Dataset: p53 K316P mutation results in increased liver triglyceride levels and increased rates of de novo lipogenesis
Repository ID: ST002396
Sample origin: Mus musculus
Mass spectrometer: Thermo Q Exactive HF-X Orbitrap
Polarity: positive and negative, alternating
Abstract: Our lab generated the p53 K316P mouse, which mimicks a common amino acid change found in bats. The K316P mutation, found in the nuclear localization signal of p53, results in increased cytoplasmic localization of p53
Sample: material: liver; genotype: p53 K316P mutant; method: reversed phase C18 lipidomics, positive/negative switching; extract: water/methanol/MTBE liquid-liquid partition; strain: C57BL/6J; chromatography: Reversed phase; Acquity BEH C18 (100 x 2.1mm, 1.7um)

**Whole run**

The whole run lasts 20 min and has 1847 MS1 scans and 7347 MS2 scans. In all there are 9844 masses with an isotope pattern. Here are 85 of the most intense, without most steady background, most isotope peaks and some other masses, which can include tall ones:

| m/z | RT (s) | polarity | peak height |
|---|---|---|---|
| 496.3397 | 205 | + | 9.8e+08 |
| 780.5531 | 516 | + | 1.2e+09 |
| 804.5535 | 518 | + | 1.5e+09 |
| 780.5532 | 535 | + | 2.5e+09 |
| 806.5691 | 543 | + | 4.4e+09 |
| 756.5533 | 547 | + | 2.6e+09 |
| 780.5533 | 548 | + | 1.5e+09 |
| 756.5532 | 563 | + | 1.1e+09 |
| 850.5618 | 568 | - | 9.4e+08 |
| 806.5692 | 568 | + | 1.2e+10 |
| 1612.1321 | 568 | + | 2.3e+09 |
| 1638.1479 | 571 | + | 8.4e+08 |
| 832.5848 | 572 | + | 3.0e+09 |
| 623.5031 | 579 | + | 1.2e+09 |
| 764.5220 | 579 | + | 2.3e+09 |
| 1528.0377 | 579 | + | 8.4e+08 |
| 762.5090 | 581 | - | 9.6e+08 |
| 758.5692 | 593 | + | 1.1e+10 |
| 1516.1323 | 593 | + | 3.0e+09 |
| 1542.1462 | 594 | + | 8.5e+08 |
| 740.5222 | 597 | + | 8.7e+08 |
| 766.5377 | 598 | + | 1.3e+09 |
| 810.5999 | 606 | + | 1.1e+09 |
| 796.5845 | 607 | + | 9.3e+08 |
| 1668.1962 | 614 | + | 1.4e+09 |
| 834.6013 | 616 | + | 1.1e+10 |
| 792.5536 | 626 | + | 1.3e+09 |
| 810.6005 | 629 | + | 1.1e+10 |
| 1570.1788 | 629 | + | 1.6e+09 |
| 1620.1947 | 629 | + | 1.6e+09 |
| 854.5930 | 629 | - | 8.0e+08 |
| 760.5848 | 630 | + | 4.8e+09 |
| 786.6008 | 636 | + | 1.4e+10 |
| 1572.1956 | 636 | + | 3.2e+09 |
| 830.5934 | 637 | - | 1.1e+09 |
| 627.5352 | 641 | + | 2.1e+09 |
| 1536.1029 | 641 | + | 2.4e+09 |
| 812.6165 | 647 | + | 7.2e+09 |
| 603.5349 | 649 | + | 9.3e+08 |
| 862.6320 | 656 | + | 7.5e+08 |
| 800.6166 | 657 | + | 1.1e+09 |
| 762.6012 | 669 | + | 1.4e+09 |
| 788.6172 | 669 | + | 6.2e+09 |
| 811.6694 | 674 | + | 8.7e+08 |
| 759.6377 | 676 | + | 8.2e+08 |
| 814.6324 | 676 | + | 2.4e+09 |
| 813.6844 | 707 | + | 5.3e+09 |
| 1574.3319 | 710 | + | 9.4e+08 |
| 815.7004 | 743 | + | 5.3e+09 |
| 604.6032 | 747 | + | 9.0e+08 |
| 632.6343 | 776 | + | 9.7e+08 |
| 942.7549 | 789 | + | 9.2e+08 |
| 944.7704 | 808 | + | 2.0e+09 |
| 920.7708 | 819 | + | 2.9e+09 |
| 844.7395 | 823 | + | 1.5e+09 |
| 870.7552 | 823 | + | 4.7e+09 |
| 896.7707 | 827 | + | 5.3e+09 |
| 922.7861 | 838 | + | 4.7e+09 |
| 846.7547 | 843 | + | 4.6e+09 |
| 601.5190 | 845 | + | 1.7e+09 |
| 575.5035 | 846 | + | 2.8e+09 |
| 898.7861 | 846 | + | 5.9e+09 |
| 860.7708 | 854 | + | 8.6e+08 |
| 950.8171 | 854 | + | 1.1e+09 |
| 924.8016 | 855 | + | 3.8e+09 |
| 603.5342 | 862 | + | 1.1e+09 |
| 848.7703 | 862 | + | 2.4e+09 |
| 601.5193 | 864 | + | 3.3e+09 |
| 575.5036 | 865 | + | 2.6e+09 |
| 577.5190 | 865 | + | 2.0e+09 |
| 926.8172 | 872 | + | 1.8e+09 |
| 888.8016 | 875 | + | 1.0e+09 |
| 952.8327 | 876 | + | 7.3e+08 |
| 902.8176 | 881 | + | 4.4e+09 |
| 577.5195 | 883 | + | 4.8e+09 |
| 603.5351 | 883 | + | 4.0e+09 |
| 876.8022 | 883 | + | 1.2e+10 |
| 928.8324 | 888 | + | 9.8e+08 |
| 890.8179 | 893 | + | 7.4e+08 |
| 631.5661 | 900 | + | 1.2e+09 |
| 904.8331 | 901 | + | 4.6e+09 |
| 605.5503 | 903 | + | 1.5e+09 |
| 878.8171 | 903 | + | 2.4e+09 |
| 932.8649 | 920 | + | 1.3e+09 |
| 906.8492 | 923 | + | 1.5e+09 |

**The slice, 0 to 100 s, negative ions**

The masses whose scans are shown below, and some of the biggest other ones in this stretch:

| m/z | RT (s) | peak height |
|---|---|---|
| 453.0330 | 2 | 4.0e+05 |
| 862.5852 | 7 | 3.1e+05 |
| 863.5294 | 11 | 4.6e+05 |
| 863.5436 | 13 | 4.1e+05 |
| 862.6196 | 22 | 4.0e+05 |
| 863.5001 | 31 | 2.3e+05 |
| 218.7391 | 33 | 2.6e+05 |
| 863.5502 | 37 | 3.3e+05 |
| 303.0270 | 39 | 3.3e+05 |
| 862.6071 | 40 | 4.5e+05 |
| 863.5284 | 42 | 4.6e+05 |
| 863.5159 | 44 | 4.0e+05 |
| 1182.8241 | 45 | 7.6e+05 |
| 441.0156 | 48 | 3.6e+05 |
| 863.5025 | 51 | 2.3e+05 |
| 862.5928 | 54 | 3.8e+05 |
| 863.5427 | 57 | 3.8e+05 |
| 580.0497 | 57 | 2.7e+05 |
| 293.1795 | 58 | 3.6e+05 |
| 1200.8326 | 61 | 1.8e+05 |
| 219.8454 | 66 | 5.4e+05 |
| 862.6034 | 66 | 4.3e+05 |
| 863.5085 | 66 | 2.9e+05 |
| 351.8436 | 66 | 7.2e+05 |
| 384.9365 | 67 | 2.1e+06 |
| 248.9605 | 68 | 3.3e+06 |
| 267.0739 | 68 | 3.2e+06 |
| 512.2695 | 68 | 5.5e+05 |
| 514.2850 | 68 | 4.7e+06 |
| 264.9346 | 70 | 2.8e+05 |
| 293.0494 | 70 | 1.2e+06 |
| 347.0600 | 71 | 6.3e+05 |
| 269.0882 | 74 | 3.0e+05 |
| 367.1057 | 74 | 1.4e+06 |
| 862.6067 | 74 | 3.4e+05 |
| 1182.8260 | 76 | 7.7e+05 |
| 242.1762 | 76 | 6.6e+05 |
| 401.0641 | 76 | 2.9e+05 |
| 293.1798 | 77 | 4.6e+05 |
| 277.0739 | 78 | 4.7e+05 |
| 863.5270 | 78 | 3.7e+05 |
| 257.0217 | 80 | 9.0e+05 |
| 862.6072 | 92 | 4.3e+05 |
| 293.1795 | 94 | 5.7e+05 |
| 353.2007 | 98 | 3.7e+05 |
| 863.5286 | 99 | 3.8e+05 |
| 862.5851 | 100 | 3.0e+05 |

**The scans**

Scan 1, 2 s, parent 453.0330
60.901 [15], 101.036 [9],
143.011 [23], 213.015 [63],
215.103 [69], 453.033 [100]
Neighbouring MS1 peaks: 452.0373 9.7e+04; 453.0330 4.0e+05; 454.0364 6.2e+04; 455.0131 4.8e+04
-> Fragments with one fitting formula: 101.036 C3H5N2O2-. Tentative formulas, best first: C11H15N6O10P2-, score 0.14.

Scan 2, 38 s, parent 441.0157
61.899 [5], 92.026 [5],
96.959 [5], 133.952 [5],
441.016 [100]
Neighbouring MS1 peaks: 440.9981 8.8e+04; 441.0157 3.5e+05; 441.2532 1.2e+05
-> Reads as inorganic or metal-containing ion. Estimated probability 0.65.

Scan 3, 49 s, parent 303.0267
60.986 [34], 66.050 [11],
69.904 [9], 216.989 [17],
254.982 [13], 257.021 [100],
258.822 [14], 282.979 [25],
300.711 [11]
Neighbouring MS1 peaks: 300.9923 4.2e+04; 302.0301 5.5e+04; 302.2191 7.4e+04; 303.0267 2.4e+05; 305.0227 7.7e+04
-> Neutral losses: CH2O2 to 257.021. Tentative formulas, best first: C16H12ClO2S-, score 0.29.

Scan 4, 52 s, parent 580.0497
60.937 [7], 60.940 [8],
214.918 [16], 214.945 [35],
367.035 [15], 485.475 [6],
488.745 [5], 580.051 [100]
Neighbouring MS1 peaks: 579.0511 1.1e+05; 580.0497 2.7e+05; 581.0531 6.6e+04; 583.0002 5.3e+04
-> Reads as inorganic or metal-containing ion. Estimated probability 0.80.

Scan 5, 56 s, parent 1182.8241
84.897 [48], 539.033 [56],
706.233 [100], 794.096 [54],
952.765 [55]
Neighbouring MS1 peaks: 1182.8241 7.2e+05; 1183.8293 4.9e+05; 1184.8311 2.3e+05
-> Ion formula probably C62H108N11O11-. This ion alone may not settle the call. Much of the strong signal is not assigned to this ion.

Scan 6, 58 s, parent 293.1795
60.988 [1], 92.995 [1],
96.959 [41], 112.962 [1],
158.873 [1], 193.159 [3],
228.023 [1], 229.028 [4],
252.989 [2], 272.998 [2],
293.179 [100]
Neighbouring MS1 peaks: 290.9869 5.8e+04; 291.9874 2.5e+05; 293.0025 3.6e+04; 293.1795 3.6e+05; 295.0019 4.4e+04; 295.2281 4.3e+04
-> Likely formula C14H30O4S ([M-H]-, ion C14H29O4S-).

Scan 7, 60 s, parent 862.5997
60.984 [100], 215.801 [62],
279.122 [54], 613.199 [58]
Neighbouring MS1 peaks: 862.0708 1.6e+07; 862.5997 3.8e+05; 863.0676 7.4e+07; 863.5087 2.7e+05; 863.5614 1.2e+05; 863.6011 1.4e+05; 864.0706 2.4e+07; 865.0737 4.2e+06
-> Ion formula probably C49H85NO9P-. This scan alone may not settle the call. The spectrum may be mixed.

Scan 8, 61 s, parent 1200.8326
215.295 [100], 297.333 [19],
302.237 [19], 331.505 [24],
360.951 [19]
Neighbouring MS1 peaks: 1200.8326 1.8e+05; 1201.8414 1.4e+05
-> Ion formula probably C62H110N11O12-. Much of the strong signal is not assigned to this ion.

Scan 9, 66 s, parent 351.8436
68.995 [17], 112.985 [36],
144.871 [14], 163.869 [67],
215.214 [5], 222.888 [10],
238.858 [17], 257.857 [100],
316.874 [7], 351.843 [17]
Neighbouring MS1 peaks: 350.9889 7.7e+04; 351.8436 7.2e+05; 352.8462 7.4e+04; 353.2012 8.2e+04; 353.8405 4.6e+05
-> Reads as inorganic or metal-containing ion. Estimated probability 0.80.

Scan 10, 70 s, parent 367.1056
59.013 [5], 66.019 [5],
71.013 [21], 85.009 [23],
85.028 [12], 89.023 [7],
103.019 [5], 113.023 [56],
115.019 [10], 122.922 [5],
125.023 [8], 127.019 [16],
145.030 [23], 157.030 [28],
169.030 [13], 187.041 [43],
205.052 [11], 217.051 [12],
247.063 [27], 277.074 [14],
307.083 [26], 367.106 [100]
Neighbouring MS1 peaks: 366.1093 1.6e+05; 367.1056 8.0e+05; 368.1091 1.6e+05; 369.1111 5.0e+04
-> Neutral losses: C6H12O6 to 187.041. Tentative formulas, best first: C18H15N4O5-, score 0.09.

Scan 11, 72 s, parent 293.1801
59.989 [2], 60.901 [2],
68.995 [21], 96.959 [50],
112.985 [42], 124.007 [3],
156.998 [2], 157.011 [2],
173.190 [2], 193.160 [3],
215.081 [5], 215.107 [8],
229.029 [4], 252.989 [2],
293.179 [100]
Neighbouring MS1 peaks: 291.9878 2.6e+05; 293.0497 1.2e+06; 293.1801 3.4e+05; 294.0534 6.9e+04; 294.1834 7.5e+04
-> The ion is C14H29O4S-. This scan alone may not settle the call. The spectrum may be mixed.

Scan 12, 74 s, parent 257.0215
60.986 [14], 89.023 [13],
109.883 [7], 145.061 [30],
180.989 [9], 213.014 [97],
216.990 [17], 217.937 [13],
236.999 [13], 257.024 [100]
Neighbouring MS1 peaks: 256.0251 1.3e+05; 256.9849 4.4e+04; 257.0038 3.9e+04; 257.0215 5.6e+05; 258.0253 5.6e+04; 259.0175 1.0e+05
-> Probably not a sample metabolite as such: nickel adduct ion, NiC6H16N2O3Cl-. This scan alone may not settle the call. Estimated probability 0.71.

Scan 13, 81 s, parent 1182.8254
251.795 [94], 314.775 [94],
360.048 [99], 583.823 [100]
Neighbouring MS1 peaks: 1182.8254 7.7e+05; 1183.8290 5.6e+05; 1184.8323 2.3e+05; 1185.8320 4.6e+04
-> Ion formula probably C62H108N11O11-. This ion alone may not settle the call. Much of the strong signal is not assigned to this ion.

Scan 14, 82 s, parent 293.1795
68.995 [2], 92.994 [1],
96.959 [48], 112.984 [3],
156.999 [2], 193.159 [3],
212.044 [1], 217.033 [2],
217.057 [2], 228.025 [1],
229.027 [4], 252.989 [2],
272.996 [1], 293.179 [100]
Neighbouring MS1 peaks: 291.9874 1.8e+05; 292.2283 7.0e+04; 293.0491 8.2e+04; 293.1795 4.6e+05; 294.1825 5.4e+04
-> Likely formula C14H30O4S ([M-H]-, ion C14H29O4S-).

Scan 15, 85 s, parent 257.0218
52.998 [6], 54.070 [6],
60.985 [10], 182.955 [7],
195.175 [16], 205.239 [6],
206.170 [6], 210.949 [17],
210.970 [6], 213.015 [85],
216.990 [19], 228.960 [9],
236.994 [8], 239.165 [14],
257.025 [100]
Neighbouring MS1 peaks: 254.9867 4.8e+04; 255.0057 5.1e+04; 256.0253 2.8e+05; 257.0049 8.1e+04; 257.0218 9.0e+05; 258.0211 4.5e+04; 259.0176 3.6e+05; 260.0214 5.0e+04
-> Probably not a sample metabolite as such: nickel adduct ion, NiC6H16N2O3Cl-. Estimated probability 0.73.

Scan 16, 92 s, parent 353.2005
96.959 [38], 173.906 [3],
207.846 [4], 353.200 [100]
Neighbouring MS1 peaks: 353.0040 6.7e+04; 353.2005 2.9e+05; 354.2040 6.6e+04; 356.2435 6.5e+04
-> The ion is C16H33O6S-. This ion alone may not settle the call.

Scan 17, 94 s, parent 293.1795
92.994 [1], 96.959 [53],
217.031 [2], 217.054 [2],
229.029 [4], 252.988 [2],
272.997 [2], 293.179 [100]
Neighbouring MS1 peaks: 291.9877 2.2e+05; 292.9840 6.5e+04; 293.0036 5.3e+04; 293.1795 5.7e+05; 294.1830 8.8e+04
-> Likely formula C14H30O4S ([M-H]-, ion C14H29O4S-).

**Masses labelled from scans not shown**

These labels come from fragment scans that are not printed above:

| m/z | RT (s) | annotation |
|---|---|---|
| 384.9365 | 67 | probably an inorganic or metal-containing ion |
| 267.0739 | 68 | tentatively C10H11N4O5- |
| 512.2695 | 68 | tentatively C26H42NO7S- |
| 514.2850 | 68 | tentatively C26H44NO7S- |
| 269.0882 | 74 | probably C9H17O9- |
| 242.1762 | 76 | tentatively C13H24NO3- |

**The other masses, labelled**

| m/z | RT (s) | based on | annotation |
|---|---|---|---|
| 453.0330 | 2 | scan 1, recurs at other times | unlabelled (perhaps background, or a peak's tail) |
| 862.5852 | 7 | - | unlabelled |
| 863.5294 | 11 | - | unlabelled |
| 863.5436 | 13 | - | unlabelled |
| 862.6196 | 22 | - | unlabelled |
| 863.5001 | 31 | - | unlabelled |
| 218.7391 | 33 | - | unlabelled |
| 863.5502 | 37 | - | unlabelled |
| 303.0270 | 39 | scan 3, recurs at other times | unlabelled (perhaps background, or a peak's tail) |
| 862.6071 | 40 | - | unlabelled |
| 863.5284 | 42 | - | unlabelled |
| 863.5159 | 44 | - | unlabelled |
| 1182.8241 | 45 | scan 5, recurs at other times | tentatively C62H108N11O11- (the spectrum may be mixed) (perhaps background, or a peak's tail) |
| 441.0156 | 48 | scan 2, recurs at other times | probably an inorganic or metal-containing ion (perhaps background, or a peak's tail) |
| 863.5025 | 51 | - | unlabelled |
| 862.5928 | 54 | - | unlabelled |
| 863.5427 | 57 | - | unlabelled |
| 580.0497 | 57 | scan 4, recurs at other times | probably an inorganic or metal-containing ion (perhaps background, or a peak's tail) |
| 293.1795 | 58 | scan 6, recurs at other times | probably C14H30O4S [M-H]- (perhaps background, or a peak's tail) |
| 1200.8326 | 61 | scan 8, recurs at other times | tentatively C62H110N11O12- (the spectrum may be mixed) (perhaps background, or a peak's tail) |
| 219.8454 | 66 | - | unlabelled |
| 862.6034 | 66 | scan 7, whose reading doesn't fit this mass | unlabelled |
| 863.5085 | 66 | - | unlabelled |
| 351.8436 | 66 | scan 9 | probably an inorganic or metal-containing ion |
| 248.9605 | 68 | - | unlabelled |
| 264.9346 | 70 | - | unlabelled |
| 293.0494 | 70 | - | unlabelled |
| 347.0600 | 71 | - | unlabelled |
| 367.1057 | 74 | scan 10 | unlabelled |
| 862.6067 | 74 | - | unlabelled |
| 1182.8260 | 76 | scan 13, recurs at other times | tentatively C62H108N11O11- (the spectrum may be mixed) (perhaps background, or a peak's tail) |
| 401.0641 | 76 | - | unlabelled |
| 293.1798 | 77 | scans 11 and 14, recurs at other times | probably C14H30O4S [M-H]- (perhaps background, or a peak's tail) |
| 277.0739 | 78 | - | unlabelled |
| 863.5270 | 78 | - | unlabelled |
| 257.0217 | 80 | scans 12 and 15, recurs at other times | probably a nickel adduct ion (perhaps background, or a peak's tail) |
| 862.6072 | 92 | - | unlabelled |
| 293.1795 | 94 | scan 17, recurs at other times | probably C14H30O4S [M-H]- (perhaps background, or a peak's tail) |
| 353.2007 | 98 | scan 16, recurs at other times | probably C16H33O6S- (perhaps background, or a peak's tail) |
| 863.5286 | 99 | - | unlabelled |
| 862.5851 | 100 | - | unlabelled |